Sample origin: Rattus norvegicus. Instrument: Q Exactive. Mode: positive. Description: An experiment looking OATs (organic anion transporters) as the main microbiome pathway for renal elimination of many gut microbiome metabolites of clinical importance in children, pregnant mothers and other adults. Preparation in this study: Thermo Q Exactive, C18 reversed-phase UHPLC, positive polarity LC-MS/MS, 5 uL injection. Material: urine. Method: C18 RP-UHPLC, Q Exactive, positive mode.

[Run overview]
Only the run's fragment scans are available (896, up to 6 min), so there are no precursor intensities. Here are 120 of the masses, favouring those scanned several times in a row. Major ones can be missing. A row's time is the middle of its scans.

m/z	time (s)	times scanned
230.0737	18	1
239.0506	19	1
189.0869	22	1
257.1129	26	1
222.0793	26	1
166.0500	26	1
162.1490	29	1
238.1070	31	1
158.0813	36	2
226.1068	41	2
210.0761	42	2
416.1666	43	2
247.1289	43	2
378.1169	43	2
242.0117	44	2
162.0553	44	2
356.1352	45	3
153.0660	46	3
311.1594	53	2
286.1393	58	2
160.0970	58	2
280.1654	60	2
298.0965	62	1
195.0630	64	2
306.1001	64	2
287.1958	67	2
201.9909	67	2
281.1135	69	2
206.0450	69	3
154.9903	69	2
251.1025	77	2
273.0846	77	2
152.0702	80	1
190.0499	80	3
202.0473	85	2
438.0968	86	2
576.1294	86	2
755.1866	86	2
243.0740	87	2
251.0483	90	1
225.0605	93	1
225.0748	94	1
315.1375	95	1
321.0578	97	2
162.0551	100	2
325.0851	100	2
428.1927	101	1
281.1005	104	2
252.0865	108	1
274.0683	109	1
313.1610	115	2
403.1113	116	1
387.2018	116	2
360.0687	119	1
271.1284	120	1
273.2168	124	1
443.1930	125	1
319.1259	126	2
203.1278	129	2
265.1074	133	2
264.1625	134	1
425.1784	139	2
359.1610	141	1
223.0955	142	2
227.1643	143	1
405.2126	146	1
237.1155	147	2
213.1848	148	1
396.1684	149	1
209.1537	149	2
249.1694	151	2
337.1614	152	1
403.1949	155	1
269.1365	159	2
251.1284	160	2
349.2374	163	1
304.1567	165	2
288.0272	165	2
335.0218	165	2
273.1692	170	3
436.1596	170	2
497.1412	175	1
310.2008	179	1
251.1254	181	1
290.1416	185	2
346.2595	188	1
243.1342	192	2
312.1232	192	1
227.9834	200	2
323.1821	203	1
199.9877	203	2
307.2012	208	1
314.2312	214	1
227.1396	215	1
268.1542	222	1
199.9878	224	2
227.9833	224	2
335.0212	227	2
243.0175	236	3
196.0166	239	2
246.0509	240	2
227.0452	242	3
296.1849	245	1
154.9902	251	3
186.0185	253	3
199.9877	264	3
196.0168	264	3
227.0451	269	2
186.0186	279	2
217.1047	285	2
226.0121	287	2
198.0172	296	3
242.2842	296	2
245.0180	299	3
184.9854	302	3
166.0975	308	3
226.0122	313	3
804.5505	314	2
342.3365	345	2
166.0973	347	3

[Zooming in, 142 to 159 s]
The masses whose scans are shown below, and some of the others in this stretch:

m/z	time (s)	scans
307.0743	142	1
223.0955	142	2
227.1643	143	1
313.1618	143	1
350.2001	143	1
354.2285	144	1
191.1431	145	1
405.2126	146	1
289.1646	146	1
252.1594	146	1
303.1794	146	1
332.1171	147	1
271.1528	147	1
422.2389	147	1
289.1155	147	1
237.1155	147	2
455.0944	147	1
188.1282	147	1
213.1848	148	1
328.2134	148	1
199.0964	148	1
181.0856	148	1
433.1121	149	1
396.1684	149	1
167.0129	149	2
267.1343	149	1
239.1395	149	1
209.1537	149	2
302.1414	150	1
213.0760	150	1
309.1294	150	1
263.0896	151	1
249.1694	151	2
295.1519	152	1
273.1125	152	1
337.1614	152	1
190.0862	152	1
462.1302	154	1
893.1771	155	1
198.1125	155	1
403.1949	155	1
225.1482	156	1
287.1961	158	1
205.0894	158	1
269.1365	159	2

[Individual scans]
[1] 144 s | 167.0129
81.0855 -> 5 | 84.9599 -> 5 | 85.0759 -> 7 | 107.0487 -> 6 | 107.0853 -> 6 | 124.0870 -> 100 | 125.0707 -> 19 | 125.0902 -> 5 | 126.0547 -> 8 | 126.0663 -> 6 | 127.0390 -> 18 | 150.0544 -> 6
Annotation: No confident match or formula.

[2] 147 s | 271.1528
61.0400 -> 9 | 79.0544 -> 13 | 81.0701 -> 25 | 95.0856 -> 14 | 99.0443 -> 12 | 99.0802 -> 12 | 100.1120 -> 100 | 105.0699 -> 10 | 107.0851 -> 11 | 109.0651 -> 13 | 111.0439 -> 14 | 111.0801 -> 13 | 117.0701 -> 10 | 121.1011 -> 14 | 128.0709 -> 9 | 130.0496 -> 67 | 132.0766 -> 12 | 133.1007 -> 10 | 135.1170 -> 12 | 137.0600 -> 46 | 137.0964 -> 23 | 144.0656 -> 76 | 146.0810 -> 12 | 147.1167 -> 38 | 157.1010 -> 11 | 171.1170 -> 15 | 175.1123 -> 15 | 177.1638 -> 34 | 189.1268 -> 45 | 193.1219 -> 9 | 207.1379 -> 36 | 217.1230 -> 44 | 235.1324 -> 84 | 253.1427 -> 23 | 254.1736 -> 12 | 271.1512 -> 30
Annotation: Mass differences fit H2O to 253.1427, 2 H2O to 235.1324, CH2O2 + H2O to 207.1379. Candidate ion formulas, none certain: C8H24N4O4P+, score 0.57. The first would be C8H23N4O4P as [M+H]+. Assuming C8H24N4O4P+: assigned ions: 253.1427 C8H22N4O3P+, 100.1120 C6H14N+, 99.0802 C6H11O+, 81.0701 C6H9+, 79.0544 C6H7+.

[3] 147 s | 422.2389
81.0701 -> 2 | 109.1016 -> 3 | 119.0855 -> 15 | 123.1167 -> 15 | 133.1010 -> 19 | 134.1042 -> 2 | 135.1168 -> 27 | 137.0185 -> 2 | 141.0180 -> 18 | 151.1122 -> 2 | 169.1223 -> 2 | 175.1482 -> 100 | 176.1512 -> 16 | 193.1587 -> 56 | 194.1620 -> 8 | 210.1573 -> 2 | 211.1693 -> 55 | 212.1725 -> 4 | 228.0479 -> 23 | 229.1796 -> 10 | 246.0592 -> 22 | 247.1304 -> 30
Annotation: C19H36NO9+; most likely C19H32O9 as [M+NH4]+. No structure assigned. (p = 0.98).
Peak formulas, by exact mass: 119.0855 = C9H11+; 123.1167 = C9H15+; 133.1010 = C10H13+; 135.1168 = C10H15+; 141.0180 = C6H5O4+; 175.1482 = C13H19+; 193.1587 = C13H21O+; 211.1693 = C13H23O2+; 229.1796 = C13H25O3+

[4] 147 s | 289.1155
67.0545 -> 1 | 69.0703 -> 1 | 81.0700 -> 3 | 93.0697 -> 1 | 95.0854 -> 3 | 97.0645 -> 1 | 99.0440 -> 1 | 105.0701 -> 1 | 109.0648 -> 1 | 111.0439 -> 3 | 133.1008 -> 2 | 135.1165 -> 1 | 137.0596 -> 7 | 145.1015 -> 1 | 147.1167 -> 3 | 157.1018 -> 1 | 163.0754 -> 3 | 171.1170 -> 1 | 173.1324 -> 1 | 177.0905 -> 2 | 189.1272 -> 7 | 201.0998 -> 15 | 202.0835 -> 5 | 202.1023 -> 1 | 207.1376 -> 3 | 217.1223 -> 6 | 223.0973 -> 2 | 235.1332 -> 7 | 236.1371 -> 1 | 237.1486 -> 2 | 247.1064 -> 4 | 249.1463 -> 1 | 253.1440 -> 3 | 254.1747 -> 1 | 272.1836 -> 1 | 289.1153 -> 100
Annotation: C13H18N2NaO4+; most likely C13H18N2O4 as [M+Na]+. No structure assigned. Another ion of the same compound would help confirm this. (p = 0.80).
Peak formulas, by exact mass: 67.0545 = C5H7+; 69.0703 = C5H9+; 81.0700 = C6H9+; 93.0697 = C7H9+; 95.0854 = C7H11+; 97.0645 = C6H9O+; 99.0440 = C5H7O2+; 105.0701 = C8H9+; 109.0648 = C7H9O+; 111.0439 = C6H7O2+; 133.1008 = C10H13+; 135.1165 = C10H15+; 137.0596 = C8H9O2+; 145.1015 = C11H13+; 147.1167 = C11H15+; 157.1018 = C12H13+; 163.0754 = C10H11O2+; 177.0905 = C11H13O2+; 201.0998 = C10H14N2NaO+ (loss of C3H4O3); 202.0835 = C10H13NNaO2+ (loss of C3H5NO2); 223.0973 = C12H15O4+ (loss of CH3N2Na); 247.1064 = C11H16N2NaO3+ (loss of C2H2O); 289.1153 = C13H18N2NaO4+ (precursor)

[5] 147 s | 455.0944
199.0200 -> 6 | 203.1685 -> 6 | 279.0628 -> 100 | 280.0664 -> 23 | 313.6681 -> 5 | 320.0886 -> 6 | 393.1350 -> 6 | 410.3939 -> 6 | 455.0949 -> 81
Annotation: Tentative composition C21H20NaO10+. A better scan would help confirm this. (p = 0.85).
Candidates for C21H20O10 [M+Na]+, with the chance of each: O=C1CC(c2ccc(OC3OC(C(=O)O)C(O)C(O)C3O)cc2)Oc2cc(O)ccc21 0.08; O=C(C=Cc1ccc(O)cc1)c1ccc(O)cc1OC1OC(C(=O)O)C(O)C(O)C1O 0.03; none of these 0.89
Peak formulas, by exact mass: 279.0628 = C15H12NaO4+; 455.0949 = C21H20NaO10+ (precursor)

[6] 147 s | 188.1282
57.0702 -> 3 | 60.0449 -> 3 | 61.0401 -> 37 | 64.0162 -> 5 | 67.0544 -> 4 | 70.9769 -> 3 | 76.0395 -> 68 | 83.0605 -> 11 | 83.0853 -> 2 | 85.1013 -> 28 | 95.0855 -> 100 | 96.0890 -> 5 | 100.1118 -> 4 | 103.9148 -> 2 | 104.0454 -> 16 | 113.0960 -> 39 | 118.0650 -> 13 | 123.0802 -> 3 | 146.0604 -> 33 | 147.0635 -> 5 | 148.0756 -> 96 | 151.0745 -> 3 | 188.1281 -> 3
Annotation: C9H18NO3+; most likely C9H17NO3 as [M+H]+. No structure assigned. (p = 0.96).
Candidates for C9H17NO3 [M+H]+, with the chance of each: N-Heptanoylglycine, CCCCCCC(=O)NCC(=O)O 0.11; none of these 0.89
Peak formulas, by exact mass: 76.0395 = C2H6NO2+; 85.1013 = C6H13+; 95.0855 = C7H11+ (loss of C2H7NO3); 113.0960 = C7H13O+ (loss of C2H5NO2); 118.0650 = C8H8N+; 188.1281 = C9H18NO3+ (precursor)

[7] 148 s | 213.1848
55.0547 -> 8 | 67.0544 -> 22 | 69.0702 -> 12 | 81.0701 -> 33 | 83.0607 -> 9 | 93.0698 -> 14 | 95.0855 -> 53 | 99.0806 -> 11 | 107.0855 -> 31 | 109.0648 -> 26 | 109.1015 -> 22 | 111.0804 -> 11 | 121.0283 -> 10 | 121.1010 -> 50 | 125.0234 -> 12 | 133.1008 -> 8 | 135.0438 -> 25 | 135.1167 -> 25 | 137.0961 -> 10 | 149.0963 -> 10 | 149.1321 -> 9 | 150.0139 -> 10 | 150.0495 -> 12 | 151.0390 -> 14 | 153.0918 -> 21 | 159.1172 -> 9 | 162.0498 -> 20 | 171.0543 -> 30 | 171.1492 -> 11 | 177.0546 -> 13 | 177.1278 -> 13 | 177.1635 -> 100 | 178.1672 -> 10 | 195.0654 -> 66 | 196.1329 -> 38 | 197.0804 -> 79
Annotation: The ion is C13H25O2+. Much of the strong signal is not assigned to this ion.

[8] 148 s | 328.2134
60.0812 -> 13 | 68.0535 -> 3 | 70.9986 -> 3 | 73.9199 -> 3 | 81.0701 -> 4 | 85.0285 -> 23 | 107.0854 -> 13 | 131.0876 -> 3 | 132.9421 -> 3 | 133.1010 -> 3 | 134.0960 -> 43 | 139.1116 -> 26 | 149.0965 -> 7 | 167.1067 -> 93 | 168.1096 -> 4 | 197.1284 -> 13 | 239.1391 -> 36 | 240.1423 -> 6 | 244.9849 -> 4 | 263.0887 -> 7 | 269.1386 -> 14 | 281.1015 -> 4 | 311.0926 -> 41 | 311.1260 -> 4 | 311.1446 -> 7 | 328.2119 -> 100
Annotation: Low-mass fragments fit 149.0965 C10H13O+, 134.0960 C9H12N+, 107.0854 C8H11+, 85.0285 C4H5O2+, 60.0812 C3H10N+. Possible markers: 85.0285 (the acylcarnitine marker).

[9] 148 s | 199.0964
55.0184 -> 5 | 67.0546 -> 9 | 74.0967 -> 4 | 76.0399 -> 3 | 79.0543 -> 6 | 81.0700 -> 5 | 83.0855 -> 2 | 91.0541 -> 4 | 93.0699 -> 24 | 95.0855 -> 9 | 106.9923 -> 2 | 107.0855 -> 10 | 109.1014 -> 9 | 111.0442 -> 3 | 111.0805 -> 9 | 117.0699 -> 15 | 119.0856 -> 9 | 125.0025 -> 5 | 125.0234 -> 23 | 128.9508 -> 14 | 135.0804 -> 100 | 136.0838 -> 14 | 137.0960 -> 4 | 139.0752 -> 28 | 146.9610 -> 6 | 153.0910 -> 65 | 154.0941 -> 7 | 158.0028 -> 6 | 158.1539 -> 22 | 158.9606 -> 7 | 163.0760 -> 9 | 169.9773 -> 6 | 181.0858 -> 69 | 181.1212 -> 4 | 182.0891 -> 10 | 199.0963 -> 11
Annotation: C10H15O4+; most likely C10H14O4 as [M+H]+. No structure assigned. (p = 0.95).
Peak formulas, by exact mass: 55.0184 = C3H3O+; 67.0546 = C5H7+; 79.0543 = C6H7+; 81.0700 = C6H9+; 91.0541 = C7H7+; 93.0699 = C7H9+; 95.0855 = C7H11+; 107.0855 = C8H11+ (loss of C2H4O4); 109.1014 = C8H13+ (loss of C2H2O4); 111.0805 = C7H11O+ (loss of C3H4O3); 117.0699 = C9H9+; 119.0856 = C9H11+ (loss of CH4O4); 125.0234 = C6H5O3+ (loss of C4H10O); 135.0804 = C9H11O+ (loss of CH2O2 + H2O); 139.0752 = C8H11O2+ (loss of C2H4O2); 153.0910 = C9H13O2+ (loss of CH2O2); 163.0760 = C10H11O2+ (loss of 2 H2O); 181.0858 = C10H13O3+ (loss of H2O); 199.0963 = C10H15O4+ (precursor)

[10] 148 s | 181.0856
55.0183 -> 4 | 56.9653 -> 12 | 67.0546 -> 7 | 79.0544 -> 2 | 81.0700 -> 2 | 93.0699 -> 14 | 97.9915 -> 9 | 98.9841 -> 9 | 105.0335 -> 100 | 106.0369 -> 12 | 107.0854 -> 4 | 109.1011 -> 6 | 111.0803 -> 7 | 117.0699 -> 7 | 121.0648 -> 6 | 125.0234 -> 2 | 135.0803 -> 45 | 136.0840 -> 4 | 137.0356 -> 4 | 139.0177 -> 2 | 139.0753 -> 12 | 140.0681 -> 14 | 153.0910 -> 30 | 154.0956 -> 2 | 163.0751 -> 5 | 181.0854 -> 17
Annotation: Appears at about the same time as scan 9, and the two masses fit one molecule, C10H14O4, as [M+H]+ there and [M+H-H2O]+ here. So this ion is probably C10H13O3+.
Peak formulas, by exact mass: 55.0183 = C3H3O+; 67.0546 = C5H7+; 93.0699 = C7H9+ (loss of C3H4O3); 105.0335 = C7H5O+ (loss of C3H8O2); 107.0854 = C8H11+ (loss of C2H2O3); 109.1011 = C8H13+ (loss of C2O3); 111.0803 = C7H11O+ (loss of C3H2O2); 117.0699 = C9H9+ (loss of CH2O2 + H2O); 121.0648 = C8H9O+ (loss of C2H4O2); 135.0803 = C9H11O+ (loss of CH2O2); 139.0753 = C8H11O2+ (loss of C2H2O); 153.0910 = C9H13O2+ (loss of CO); 163.0751 = C10H11O2+ (loss of H2O); 181.0854 = C10H13O3+ (precursor)

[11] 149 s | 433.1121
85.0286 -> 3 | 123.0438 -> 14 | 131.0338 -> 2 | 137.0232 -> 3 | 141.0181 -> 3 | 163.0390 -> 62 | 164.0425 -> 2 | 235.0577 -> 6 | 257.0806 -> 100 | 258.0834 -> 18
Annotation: The ion is C21H21O10+. (p = 1.00).
Peak formulas, by exact mass: 123.0438 = C7H7O2+; 163.0390 = C9H7O3+; 257.0806 = C15H13O4+

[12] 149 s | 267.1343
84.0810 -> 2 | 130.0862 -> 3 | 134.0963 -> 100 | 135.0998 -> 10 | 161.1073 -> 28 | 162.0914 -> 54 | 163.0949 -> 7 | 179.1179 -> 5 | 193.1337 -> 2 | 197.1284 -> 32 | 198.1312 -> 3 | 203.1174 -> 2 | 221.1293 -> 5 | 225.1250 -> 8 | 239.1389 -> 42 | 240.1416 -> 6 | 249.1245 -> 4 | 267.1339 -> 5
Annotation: Elutes with scan 4, and the two masses fit one molecule, C13H18N2O4, as [M+Na]+ there and [M+H]+ here. That would make the ion C13H19N2O4+.
Candidates for C13H18N2O4 [M+H]+, with the chance of each: CC(=O)NC(CCCCn1cccc1C=O)C(=O)O (in silico) 0.19; none of these 0.81
Peak formulas, by exact mass: 134.0963 = C9H12N+; 161.1073 = C10H13N2+; 162.0914 = C10H12NO+; 179.1179 = C10H15N2O+ (loss of C3H4O3); 197.1284 = C10H17N2O2+ (loss of C3H2O2); 221.1293 = C12H17N2O2+ (loss of CH2O2); 239.1389 = C12H19N2O3+ (loss of CO); 249.1245 = C13H17N2O3+ (loss of H2O); 267.1339 = C13H19N2O4+ (precursor)

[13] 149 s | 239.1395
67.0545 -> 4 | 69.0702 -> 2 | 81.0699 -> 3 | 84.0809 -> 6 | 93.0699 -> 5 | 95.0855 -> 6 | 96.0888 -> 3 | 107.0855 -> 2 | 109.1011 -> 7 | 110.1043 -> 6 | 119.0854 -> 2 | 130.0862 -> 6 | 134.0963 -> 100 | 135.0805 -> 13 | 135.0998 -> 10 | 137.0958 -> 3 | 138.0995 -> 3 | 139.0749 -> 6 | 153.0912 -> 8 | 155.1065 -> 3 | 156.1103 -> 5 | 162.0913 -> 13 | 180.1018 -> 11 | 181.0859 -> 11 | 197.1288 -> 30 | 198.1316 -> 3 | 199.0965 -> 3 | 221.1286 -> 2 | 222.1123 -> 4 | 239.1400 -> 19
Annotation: Tentative composition C12H19N2O3+. (p = 0.65).
Peak formulas, by exact mass: 67.0545 = C5H7+; 84.0809 = C5H10N+; 93.0699 = C7H9+; 95.0855 = C7H11+; 109.1011 = C8H13+; 130.0862 = C6H12NO2+; 134.0963 = C9H12N+; 135.0805 = C9H11O+; 139.0749 = C8H11O2+; 153.0912 = C9H13O2+ (loss of C3H6N2O); 162.0913 = C10H12NO+ (loss of C2H7NO2); 180.1018 = C10H14NO2+ (loss of C2H5NO); 181.0859 = C10H13O3+ (loss of C2H6N2); 197.1288 = C10H17N2O2+ (loss of C2H2O); 239.1400 = C12H19N2O3+ (precursor)

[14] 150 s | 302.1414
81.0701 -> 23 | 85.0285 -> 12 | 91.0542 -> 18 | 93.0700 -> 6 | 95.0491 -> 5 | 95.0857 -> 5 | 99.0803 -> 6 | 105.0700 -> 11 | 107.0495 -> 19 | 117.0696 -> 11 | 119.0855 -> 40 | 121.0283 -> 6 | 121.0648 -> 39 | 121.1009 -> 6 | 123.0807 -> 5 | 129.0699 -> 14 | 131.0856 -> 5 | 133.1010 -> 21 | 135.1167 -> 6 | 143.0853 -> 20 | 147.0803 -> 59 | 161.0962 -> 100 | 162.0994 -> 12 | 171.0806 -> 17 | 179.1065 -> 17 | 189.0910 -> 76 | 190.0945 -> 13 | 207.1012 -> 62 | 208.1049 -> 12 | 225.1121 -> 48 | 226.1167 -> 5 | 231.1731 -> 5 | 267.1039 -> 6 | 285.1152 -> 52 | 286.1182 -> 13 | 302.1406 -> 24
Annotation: C14H24NO4S+; most likely C14H20O4S as [M+NH4]+. No structure assigned. (p = 0.90).
Peak formulas, by exact mass: 81.0701 = C6H9+; 85.0285 = C4H5O2+; 91.0542 = C7H7+; 93.0700 = C7H9+; 95.0491 = C6H7O+; 95.0857 = C7H11+; 99.0803 = C6H11O+; 105.0700 = C8H9+; 107.0495 = C7H7O+; 117.0696 = C9H9+; 119.0855 = C9H11+; 121.0283 = C7H5O2+; 121.0648 = C8H9O+; 121.1009 = C9H13+; 123.0807 = C8H11O+; 129.0699 = C10H9+; 131.0856 = C10H11+; 133.1010 = C10H13+; 135.1167 = C10H15+; 143.0853 = C11H11+; 147.0803 = C10H11O+; 161.0962 = C11H13O+; 171.0806 = C12H11O+; 179.1065 = C11H15O2+; 189.0910 = C12H13O2+; 207.1012 = C12H15O3+; 225.1121 = C12H17O4+ (loss of C2H7NS); 267.1039 = C14H19O3S+ (loss of H2O + NH3); 285.1152 = C14H21O4S+ (loss of NH3); 302.1406 = C14H24NO4S+ (precursor)

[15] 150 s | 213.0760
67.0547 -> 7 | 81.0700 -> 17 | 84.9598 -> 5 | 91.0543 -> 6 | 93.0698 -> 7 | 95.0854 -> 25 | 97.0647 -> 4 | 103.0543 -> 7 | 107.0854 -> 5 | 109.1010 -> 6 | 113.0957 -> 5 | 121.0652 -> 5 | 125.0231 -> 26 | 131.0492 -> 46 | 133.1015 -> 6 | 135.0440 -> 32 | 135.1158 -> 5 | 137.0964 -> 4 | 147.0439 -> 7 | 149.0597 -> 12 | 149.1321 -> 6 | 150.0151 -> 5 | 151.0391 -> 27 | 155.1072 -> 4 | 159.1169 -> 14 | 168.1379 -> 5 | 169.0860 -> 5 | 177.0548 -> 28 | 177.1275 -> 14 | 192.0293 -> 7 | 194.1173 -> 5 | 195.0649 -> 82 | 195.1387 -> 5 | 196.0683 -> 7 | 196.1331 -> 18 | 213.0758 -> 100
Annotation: C10H13O5+; most likely C10H12O5 as [M+H]+. No structure assigned. (p = 0.85).
Peak formulas, by exact mass: 67.0547 = C5H7+; 81.0700 = C6H9+; 91.0543 = C7H7+; 93.0698 = C7H9+; 95.0854 = C7H11+; 97.0647 = C6H9O+; 103.0543 = C8H7+; 107.0854 = C8H11+; 113.0957 = C7H13O+ (loss of C3O4); 121.0652 = C8H9O+ (loss of C2H4O4); 125.0231 = C6H5O3+ (loss of C4H8O2); 131.0492 = C9H7O+; 135.0440 = C8H7O2+ (loss of C2H6O3); 147.0439 = C9H7O2+; 149.0597 = C9H9O2+ (loss of CH2O2 + H2O); 151.0391 = C8H7O3+ (loss of C2H6O2); 169.0860 = C9H13O3+ (loss of CO2); 177.0548 = C10H9O3+ (loss of 2 H2O); 195.0649 = C10H11O4+ (loss of H2O); 213.0758 = C10H13O5+ (precursor)

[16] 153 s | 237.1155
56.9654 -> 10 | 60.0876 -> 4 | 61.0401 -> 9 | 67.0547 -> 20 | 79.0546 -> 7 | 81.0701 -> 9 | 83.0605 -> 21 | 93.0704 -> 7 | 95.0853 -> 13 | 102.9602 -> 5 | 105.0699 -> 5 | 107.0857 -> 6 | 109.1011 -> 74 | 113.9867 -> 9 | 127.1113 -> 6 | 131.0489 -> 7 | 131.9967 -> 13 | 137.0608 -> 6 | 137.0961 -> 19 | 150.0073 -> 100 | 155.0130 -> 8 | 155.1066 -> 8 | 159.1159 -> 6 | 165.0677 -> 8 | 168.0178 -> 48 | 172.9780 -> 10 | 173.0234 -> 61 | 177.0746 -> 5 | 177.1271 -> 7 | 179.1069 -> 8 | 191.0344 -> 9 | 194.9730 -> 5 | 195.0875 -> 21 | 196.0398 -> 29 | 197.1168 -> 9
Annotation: The ion is C10H21O4S+. A better scan would help confirm this. Much of the strong signal is not assigned to this ion.

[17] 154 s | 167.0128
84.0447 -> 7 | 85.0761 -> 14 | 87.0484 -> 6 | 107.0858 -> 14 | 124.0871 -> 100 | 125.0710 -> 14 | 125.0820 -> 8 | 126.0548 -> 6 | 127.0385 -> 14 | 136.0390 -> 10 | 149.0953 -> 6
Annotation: Not annotated.

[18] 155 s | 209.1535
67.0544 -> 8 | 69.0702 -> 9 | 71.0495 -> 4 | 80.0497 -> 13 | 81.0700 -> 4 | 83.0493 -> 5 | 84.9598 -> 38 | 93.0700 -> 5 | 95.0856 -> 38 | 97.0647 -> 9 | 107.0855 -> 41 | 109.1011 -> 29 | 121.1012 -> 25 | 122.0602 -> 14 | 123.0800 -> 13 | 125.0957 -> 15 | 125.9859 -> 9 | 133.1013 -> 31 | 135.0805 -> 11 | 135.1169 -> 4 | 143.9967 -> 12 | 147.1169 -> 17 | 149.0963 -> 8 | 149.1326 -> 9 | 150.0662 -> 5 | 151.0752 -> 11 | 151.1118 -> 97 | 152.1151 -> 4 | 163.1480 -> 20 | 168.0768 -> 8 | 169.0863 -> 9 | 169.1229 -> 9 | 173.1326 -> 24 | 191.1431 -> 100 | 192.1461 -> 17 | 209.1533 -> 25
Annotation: The ion is C13H21O2+. (p = 1.00).
Peak formulas, by exact mass: 67.0544 = C5H7+; 69.0702 = C5H9+; 71.0495 = C4H7O+; 81.0700 = C6H9+; 83.0493 = C5H7O+; 93.0700 = C7H9+; 95.0856 = C7H11+; 97.0647 = C6H9O+; 107.0855 = C8H11+; 109.1011 = C8H13+; 121.1012 = C9H13+ (loss of C4H8O2); 123.0800 = C8H11O+ (loss of C5H10O); 125.0957 = C8H13O+ (loss of C5H8O); 133.1013 = C10H13+ (loss of C3H8O2); 135.0805 = C9H11O+ (loss of C4H10O); 135.1169 = C10H15+ (loss of C3H6O2); 147.1169 = C11H15+ (loss of C2H6O2); 149.0963 = C10H13O+ (loss of C3H8O); 149.1326 = C11H17+ (loss of C2H4O2); 151.0752 = C9H11O2+ (loss of C4H10); 151.1118 = C10H15O+ (loss of C3H6O); 163.1480 = C12H19+ (loss of CH2O2); 169.1229 = C10H17O2+ (loss of C3H4); 173.1326 = C13H17+ (loss of 2 H2O); 191.1431 = C13H19O+ (loss of H2O); 209.1533 = C13H21O2+ (precursor)

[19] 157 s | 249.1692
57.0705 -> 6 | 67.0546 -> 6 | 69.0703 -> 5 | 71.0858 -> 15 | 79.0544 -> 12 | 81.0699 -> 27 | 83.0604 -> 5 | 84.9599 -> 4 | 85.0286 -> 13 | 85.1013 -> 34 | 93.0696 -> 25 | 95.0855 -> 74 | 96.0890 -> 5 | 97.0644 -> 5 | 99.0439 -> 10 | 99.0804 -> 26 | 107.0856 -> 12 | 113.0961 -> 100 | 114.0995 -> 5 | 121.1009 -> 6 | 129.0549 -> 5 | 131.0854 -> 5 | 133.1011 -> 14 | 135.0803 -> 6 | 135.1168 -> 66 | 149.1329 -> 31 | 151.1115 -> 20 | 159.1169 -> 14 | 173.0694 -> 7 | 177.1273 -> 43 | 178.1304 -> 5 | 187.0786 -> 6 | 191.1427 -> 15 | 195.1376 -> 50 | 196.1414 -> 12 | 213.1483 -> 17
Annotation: C12H25O5+; most likely C12H24O5 as [M+H]+. No structure assigned. (p = 0.98).
Peak formulas, by exact mass: 57.0705 = C4H9+; 67.0546 = C5H7+; 69.0703 = C5H9+; 71.0858 = C5H11+; 79.0544 = C6H7+; 81.0699 = C6H9+; 85.0286 = C4H5O2+; 85.1013 = C6H13+; 93.0696 = C7H9+; 95.0855 = C7H11+; 97.0644 = C6H9O+; 99.0439 = C5H7O2+; 99.0804 = C6H11O+; 107.0856 = C8H11+; 113.0961 = C7H13O+; 121.1009 = C9H13+; 129.0549 = C6H9O3+; 131.0854 = C10H11+; 133.1011 = C10H13+; 135.0803 = C9H11O+; 135.1168 = C10H15+; 149.1329 = C11H17+; 151.1115 = C10H15O+; 159.1169 = C12H15+; 177.1273 = C12H17O+; 195.1376 = C12H19O2+ (loss of 3 H2O); 213.1483 = C12H21O3+ (loss of 2 H2O)

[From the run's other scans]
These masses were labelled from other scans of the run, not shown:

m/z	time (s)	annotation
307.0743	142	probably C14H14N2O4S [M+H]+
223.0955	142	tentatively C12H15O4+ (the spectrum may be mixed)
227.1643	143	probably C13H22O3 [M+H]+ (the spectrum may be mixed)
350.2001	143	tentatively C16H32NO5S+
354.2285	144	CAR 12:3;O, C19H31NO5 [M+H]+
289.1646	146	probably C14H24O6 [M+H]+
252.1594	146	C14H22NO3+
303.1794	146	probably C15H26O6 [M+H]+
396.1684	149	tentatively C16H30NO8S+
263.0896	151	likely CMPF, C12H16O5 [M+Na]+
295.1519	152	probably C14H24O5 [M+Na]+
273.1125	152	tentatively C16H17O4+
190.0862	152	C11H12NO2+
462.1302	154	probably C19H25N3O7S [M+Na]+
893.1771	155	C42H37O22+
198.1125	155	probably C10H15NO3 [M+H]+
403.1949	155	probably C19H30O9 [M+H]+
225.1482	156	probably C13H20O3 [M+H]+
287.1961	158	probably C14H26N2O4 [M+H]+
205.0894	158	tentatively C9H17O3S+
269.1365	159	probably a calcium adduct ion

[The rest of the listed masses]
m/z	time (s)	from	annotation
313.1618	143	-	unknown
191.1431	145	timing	probably [M+H-2H2O]+ of the molecule that gives 227.1643 (C13H22O3)
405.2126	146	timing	probably [M+H]+ of the molecule that gives 422.2389 (C19H32O9)
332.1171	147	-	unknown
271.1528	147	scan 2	unknown
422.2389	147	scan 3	probably C19H32O9 [M+NH4]+
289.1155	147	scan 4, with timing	probably [M+Na]+ of the molecule that gives 267.1343 (C13H18N2O4)
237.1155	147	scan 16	probably C10H21O4S+ (the spectrum may be mixed)
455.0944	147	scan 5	tentatively C21H20NaO10+
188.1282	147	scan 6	probably C9H17NO3 [M+H]+
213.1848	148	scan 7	probably C13H25O2+ (the spectrum may be mixed)
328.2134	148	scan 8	unknown
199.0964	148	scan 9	probably C10H14O4 [M+H]+
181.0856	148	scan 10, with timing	probably [M+H-H2O]+ of the molecule that gives 199.0964 (C10H14O4)
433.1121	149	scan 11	C21H21O10+
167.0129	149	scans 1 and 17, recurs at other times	unknown (perhaps background, or a peak's tail)
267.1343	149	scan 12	probably C13H18N2O4 [M+H]+
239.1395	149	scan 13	tentatively C12H19N2O3+
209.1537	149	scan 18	C13H21O2+
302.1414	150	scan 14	probably C14H20O4S [M+NH4]+
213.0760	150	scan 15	probably C10H12O5 [M+H]+
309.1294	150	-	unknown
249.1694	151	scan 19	probably C12H24O5 [M+H]+
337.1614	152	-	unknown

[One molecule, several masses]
- At 143 s, 2 masses probably come from one molecule, C13H22O3: 227.1643 [M+H]+ and 191.1431 [M+H-2H2O]+.
- At 147 s, 2 masses probably come from one molecule, C19H32O9: 422.2389 [M+NH4]+ and 405.2126 [M+H]+.
- At 148 s, 2 masses probably come from one molecule, C10H14O4: 199.0964 [M+H]+ and 181.0856 [M+H-H2O]+.
- At 149 s, 2 masses probably come from one molecule, C13H18N2O4: 267.1343 [M+H]+ and 289.1155 [M+Na]+.